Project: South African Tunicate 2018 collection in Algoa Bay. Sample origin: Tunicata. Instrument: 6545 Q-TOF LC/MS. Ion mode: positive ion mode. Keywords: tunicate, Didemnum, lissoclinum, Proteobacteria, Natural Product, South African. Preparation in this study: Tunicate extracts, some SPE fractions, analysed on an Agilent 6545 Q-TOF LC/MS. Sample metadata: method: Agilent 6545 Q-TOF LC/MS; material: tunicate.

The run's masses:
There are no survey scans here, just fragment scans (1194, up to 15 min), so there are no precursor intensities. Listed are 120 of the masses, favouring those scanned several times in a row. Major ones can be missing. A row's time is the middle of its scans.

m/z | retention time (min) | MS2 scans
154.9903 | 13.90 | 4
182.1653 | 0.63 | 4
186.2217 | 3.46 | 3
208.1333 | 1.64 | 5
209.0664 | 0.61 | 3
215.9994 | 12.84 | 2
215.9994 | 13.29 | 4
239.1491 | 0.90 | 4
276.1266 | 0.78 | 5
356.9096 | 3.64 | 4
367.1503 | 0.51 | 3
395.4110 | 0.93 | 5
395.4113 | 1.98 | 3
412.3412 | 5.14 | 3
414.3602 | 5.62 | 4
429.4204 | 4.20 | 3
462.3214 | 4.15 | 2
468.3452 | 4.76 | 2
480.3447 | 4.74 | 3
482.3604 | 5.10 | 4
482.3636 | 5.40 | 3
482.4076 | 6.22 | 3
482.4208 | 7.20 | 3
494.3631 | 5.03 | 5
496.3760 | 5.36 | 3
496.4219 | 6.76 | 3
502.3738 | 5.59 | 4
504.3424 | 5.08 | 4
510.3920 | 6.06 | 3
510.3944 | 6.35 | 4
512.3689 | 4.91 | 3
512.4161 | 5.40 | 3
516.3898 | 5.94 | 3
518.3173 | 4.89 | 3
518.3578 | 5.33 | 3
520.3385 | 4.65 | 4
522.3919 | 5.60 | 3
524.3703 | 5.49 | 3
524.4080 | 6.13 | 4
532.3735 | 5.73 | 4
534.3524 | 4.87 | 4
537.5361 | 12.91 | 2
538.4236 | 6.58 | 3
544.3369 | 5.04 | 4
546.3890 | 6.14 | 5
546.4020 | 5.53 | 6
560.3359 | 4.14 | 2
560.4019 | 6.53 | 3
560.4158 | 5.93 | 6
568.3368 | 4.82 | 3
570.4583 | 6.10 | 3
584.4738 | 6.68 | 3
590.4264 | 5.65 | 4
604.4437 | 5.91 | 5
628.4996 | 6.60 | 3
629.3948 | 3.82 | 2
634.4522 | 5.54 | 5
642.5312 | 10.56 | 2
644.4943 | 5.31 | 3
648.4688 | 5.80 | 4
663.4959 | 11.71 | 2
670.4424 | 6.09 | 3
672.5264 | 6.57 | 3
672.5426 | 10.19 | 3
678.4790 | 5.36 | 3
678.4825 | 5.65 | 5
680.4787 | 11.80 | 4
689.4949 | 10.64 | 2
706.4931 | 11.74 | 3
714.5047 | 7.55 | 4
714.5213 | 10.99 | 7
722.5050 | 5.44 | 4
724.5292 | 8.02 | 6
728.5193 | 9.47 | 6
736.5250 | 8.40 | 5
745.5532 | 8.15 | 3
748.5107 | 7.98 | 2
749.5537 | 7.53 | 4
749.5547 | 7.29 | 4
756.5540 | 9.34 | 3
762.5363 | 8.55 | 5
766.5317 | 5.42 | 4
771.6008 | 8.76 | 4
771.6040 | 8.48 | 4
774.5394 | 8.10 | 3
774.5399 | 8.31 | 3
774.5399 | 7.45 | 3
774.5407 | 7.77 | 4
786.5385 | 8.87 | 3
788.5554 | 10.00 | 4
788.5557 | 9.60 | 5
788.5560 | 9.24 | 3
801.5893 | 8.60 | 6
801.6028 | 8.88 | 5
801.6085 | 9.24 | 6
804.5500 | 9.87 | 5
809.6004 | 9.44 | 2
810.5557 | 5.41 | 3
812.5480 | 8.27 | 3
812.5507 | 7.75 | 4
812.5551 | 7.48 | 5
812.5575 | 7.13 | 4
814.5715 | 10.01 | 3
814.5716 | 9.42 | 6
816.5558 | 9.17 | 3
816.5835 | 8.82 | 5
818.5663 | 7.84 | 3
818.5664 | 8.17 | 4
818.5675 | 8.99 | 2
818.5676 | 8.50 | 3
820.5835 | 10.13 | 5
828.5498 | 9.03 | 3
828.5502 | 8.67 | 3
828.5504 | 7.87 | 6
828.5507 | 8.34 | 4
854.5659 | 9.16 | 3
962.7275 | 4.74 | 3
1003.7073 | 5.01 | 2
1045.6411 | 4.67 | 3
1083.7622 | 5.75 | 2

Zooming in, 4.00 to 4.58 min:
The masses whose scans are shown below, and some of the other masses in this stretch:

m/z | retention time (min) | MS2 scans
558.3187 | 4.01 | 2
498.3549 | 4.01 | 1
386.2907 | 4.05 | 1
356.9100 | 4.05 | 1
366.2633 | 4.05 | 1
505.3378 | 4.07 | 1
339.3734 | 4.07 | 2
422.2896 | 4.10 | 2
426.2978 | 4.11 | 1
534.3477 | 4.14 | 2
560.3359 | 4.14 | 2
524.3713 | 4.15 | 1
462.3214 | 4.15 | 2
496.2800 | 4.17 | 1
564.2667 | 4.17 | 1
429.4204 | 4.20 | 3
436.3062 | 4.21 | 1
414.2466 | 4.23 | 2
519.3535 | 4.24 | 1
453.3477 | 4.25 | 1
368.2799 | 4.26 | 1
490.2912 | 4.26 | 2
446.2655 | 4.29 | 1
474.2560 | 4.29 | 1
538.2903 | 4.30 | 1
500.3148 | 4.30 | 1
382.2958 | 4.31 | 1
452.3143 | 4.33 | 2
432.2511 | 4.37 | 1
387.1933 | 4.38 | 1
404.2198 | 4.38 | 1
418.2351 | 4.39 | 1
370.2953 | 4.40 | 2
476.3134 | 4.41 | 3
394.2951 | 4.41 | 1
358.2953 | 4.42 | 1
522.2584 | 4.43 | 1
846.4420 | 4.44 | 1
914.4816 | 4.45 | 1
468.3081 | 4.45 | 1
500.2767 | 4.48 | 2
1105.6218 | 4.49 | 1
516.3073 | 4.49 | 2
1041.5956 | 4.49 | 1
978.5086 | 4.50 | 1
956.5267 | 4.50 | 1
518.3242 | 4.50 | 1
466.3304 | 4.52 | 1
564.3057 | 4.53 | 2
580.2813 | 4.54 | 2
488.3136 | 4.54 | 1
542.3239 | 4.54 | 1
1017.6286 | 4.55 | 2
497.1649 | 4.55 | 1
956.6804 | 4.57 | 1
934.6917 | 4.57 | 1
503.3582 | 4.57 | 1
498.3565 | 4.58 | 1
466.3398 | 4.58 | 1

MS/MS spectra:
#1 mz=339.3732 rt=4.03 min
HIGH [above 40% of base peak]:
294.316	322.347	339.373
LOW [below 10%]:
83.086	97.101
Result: Likely formula C22H46N2 ([M+H]+, ion C22H47N2+). Likely class: Organonitrogen compounds.
Ranked candidates for C22H46N2 [M+H]+: CCCCCCCCC=CCCCCCCCCCNCCCN (in silico): 13%; something else: 87%

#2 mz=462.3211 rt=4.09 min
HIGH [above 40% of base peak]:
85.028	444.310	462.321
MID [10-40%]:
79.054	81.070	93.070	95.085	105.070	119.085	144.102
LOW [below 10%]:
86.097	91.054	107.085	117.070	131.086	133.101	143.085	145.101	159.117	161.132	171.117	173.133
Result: Composition C27H44NO5+; not identified further. Likely class: Fatty Acyls.

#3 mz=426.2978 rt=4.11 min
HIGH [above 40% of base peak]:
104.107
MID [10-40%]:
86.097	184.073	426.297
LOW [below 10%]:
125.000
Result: Assigned product ions: 125.000 C2H6O4P+, 104.107 C5H14NO+, 86.097 C5H12N+. A weak lead: LPC O-12:0, C20H44NO6P, [M+H]+.

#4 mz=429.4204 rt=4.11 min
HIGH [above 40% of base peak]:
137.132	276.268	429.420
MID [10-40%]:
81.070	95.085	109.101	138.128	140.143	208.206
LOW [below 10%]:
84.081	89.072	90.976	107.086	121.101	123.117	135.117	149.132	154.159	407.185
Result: [M+H]+ of C29H52N2; a weak lead is CC(C)=CCNCCCCN(CC=C(C)C)CC1C(C)=CCC2C(C)(C)CCCC12C or something close to it.
Ranked candidates for C29H52N2 [M+H]+: CC(C)=CCNCCCCN(CC=C(C)C)CC1C(C)=CCC2C(C)(C)CCCC12C: 19%; CC(C)=CCCC(C)=CCCC(C)=CCNCCCCNCC=C(C)CCC=C(C)C (in silico): 10%; something else: 71%

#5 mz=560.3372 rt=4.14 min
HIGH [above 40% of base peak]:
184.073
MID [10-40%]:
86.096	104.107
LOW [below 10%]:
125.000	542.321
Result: Likely formula C28H50NO8P ([M+H]+, ion C28H51NO8P+). Likely class: Glycerophospholipids.

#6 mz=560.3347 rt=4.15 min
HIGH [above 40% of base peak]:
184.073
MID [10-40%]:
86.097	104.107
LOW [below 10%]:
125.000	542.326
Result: Assigned ions: 542.326 C28H49NO7P+, 125.000 C2H6O4P+, 104.107 C5H14NO+, 86.097 C5H12N+. Likely formula C28H50NO8P ([M+H]+, ion C28H51NO8P+). Likely class: Glycerophospholipids.

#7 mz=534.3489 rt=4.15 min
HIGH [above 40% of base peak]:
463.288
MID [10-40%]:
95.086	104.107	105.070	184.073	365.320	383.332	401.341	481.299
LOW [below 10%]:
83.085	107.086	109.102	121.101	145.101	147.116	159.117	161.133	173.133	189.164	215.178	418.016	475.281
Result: Composition C27H52NO7S+; not identified further. Likely class: Steroids and steroid derivatives.

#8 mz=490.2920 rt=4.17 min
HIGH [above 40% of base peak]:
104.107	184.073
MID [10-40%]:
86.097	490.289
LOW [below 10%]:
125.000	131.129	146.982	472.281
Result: Likely formula C24H44NO7P ([M+H]+, ion C24H45NO7P+). Likely class: Glycerophospholipids.

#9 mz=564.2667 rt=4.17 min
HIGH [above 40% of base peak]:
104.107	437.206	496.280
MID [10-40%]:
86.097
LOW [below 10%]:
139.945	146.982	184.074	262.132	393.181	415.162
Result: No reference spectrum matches. No formula scored well. Low-mass fragments fit 104.107 C5H14NO+, 86.097 C5H12N+. Commonly read as 104.107 (choline), though other structures fit.

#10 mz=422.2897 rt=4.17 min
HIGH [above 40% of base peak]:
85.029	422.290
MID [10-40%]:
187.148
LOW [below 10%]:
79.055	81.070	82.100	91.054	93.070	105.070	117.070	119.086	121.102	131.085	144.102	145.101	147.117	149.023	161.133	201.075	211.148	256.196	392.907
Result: Assigned product ions: 187.148 C14H19+, 131.085 C10H11+, 105.070 C8H9+, 85.029 C4H5O2+. Fragments are those of a acylcarnitine. Mass fits CAR 17:4;O, C24H39NO5, as [M+H]+. Only the carbons, unsaturation and extra oxygens of the chain are known.

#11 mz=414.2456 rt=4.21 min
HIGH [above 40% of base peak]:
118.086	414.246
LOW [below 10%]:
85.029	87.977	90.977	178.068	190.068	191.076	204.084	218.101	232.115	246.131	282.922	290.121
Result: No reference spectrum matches. Candidate ion formulas, none certain: C25H36NO2S+ 0.21. Low-mass fragments fit 118.086 C5H12NO2+.

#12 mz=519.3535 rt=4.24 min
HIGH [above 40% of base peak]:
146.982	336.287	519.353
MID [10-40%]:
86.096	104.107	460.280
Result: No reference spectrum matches. No formula scored well. Precursor loses C3H9N to 460.280. Low-mass fragments fit 104.107 C5H14NO+, 86.096 C5H12N+. Commonly read as 104.107 (choline), 86.096 (leucine or isoleucine immonium), though other structures fit.

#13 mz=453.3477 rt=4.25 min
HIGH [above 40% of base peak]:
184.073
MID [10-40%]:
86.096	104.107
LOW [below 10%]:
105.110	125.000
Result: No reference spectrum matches. No formula scored well. Low-mass fragments fit 104.107 C5H14NO+, 86.096 C5H12N+. Commonly read as 104.107 (choline), though other structures fit.

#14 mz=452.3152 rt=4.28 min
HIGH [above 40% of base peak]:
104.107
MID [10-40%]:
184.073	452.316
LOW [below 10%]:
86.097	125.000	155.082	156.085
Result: Likely formula C22H46NO6P ([M+H]+, ion C22H47NO6P+). Likely class: Glycerophospholipids.

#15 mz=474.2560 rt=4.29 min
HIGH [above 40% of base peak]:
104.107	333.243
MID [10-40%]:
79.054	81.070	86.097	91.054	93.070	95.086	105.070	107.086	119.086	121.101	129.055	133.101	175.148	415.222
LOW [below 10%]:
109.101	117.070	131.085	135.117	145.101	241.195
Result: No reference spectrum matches. No formula scored well. Low-mass fragments fit 119.086 C9H11+, 104.107 C5H14NO+, 91.054 C7H7+, 81.070 C6H9+, 79.054 C6H7+. Commonly read as 104.107 (choline), 91.054 (benzyl or tropylium), though other structures fit.

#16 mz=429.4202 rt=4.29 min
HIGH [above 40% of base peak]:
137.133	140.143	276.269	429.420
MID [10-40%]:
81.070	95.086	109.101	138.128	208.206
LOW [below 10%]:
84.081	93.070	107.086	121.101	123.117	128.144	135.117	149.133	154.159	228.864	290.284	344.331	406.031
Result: Peaks explained: 276.269 C19H34N+, 208.206 C14H26N+, 140.143 C9H18N+, 137.133 C10H17+. [M+H]+ of C29H52N2; a weak lead is CC(C)=CCNCCCCN(CC=C(C)C)CC1C(C)=CCC2C(C)(C)CCCC12C or something close to it.
Ranked candidates for C29H52N2 [M+H]+: CC(C)=CCNCCCCN(CC=C(C)C)CC1C(C)=CCC2C(C)(C)CCCC12C: 19%; CC(C)=CCCC(C)=CCCC(C)=CCNCCCCNCC=C(C)CCC=C(C)C (in silico): 10%; something else: 71%

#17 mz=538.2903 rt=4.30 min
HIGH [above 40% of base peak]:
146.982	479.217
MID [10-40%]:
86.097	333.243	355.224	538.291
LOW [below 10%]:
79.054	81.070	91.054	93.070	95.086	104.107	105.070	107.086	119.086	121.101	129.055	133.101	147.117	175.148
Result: Likely formula C26H46NO7P ([M+Na]+, ion C26H46NNaO7P+). Likely class: Glycerophospholipids.

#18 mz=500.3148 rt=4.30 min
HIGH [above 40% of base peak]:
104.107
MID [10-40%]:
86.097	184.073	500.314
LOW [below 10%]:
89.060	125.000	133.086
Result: Composition C26H47NO6P+; not identified further. Likely class: Glycerophospholipids.

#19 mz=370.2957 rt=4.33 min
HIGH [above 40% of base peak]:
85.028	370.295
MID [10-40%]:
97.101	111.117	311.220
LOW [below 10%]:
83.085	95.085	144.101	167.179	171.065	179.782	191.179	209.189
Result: Fragment formulas: 311.220 C18H31O4+, 191.179 C14H23+, 167.179 C12H23+, 111.117 C8H15+, 97.101 C7H13+, 85.028 C4H5O2+. Fragments are those of a acylcarnitine. Mass fits CAR 14:1, C21H39NO4, as [M+H]+. Double-bond position and branching are not determined.

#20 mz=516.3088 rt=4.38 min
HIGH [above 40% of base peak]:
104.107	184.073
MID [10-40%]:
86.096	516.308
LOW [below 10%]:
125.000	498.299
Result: Fragments: 498.299 C26H45NO6P+, 125.000 C2H6O4P+, 104.107 C5H14NO+, 86.096 C5H12N+. LPC 18:4, C26H46NO7P, [M+H]+; lysophosphatidylcholine by its class-specific fragments. Double-bond position and branching are not determined.

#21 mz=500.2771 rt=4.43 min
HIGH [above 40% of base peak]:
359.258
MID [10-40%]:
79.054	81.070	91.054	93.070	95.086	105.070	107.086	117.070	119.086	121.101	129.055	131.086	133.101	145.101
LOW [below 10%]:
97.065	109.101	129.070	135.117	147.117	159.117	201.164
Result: Assigned product ions: 359.258 C23H35O3+, 93.070 C7H9+, 91.054 C7H7+. LPE 20:5, C25H42NO7P, [M+H]+; lysophosphatidylethanolamine by its class-specific fragments.

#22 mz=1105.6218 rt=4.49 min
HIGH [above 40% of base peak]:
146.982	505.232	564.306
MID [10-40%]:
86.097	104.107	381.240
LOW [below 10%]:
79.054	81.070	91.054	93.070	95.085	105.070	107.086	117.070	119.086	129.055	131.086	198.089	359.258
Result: Composition C56H96N2NaO14P2+; not identified further. Likely class: Glycerophospholipids. Another ion of the same compound would help confirm this.

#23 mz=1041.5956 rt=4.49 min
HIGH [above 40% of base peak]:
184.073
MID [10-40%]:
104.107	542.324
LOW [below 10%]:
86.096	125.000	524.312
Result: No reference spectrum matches. No formula scored well. Low-mass fragments fit 104.107 C5H14NO+, 86.096 C5H12N+. Commonly read as 104.107 (choline), though other structures fit.

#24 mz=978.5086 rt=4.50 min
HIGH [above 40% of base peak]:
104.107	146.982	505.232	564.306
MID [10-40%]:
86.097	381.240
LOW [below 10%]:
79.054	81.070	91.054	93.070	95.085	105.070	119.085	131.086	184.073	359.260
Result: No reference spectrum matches. No formula scored well. Low-mass fragments fit 104.107 C5H14NO+, 86.097 C5H12N+. Commonly read as 104.107 (choline), though other structures fit.

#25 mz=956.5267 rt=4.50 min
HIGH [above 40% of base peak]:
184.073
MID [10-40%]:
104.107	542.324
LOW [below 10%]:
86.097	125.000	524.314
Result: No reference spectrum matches. No formula scored well. Low-mass fragments fit 104.107 C5H14NO+, 86.097 C5H12N+. Commonly read as 104.107 (choline), though other structures fit.

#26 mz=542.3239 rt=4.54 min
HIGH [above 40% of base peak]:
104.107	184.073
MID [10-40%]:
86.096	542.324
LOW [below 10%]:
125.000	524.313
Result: Fragments are those of a lysophosphatidylcholine. Mass fits LPC 20:5, C28H48NO7P, as [M+H]+.

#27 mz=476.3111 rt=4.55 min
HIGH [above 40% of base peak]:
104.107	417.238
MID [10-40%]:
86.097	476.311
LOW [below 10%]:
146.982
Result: Probably LPC O-14:0, C22H48NO6P, as [M+Na]+.

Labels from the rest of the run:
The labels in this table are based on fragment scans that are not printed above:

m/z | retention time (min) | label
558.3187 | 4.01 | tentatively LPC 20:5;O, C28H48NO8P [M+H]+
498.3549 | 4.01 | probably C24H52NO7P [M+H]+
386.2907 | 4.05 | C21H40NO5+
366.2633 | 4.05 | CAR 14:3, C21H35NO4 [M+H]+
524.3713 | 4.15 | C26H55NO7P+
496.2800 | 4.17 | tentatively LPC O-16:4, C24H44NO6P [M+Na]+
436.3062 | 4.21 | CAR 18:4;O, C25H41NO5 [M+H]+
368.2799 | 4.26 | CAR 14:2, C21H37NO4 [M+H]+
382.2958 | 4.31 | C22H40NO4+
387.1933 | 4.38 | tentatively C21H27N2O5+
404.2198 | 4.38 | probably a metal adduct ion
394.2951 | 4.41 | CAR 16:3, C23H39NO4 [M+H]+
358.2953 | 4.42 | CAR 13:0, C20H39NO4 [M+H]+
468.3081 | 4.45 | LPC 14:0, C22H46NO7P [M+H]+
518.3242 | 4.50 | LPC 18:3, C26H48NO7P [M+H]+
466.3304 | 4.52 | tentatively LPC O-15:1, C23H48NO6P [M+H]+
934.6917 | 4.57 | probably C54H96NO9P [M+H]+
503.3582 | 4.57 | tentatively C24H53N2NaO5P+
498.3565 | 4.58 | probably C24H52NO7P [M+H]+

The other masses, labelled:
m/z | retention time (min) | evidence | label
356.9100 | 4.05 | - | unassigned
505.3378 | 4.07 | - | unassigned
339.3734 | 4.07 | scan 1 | probably C22H46N2 [M+H]+
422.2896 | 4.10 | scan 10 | CAR 17:4;O, C24H39NO5 [M+H]+
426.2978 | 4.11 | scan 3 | tentatively LPC O-12:0, C20H44NO6P [M+H]+, often an added standard
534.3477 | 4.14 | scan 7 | C27H52NO7S+
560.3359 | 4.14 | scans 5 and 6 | probably C28H50NO8P [M+H]+
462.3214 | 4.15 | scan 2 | C27H44NO5+
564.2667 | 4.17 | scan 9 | unassigned
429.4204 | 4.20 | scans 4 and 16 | tentatively CC(C)=CCNCCCCN(CC=C(C)C)CC1C(C)=CCC2C(C)(C)CCCC12C or an isomer, C29H52N2 [M+H]+
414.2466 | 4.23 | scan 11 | unassigned
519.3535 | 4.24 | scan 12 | unassigned
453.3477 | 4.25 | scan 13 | unassigned
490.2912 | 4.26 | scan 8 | probably C24H44NO7P [M+H]+
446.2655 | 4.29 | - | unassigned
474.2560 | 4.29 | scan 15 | unassigned
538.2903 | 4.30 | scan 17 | probably C26H46NO7P [M+Na]+
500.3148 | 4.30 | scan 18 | C26H47NO6P+
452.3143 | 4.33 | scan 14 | probably C22H46NO6P [M+H]+
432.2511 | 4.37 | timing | probably [M+K]+ of the molecule that gives 394.2951 (CAR 16:3)
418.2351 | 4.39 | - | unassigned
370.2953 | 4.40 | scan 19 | CAR 14:1, C21H39NO4 [M+H]+
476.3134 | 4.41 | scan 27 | likely LPC O-14:0, C22H48NO6P [M+Na]+
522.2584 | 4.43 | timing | probably [M+Na]+ of the molecule that gives 500.2767 (LPE 20:5)
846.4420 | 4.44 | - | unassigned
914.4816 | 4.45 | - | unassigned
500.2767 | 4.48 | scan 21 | LPE 20:5, C25H42NO7P [M+H]+
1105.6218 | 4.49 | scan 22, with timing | probably [2M+Na]+ of the molecule that gives 542.3239 (LPC 20:5)
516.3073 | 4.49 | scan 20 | LPC 18:4, C26H46NO7P [M+H]+
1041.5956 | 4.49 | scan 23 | unassigned
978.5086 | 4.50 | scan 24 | unassigned
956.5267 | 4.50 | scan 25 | unassigned
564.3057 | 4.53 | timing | probably [M+Na]+ of the molecule that gives 542.3239 (LPC 20:5)
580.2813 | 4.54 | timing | probably [M+K]+ of the molecule that gives 542.3239 (LPC 20:5)
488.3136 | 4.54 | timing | probably [M+Na]+ of the molecule that gives 466.3304 (tentatively LPC O-15:1)
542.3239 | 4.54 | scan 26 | LPC 20:5, C28H48NO7P [M+H]+
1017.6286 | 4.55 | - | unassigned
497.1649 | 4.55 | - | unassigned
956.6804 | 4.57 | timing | probably [M+Na]+ of the molecule that gives 934.6917 (C54H96NO9P)
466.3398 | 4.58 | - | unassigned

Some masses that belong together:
- At 4.41 min, 2 masses probably come from one molecule, CAR 16:3 (C23H39NO4): 394.2951 [M+H]+ and 432.2511 [M+K]+.
- At 4.48 min, 2 masses probably come from one molecule, LPE 20:5 (C25H42NO7P): 500.2767 [M+H]+ and 522.2584 [M+Na]+.
- At 4.52 min, 2 masses probably come from one molecule, tentatively LPC O-15:1 (C23H48NO6P): 466.3304 [M+H]+ and 488.3136 [M+Na]+.
- At 4.54 min, 4 masses probably come from one molecule, LPC 20:5 (C28H48NO7P): 542.3239 [M+H]+, 564.3057 [M+Na]+, 580.2813 [M+K]+ and 1105.6218 [2M+Na]+.
- At 4.57 min, 2 masses probably come from one molecule, C54H96NO9P: 934.6917 [M+H]+ and 956.6804 [M+Na]+.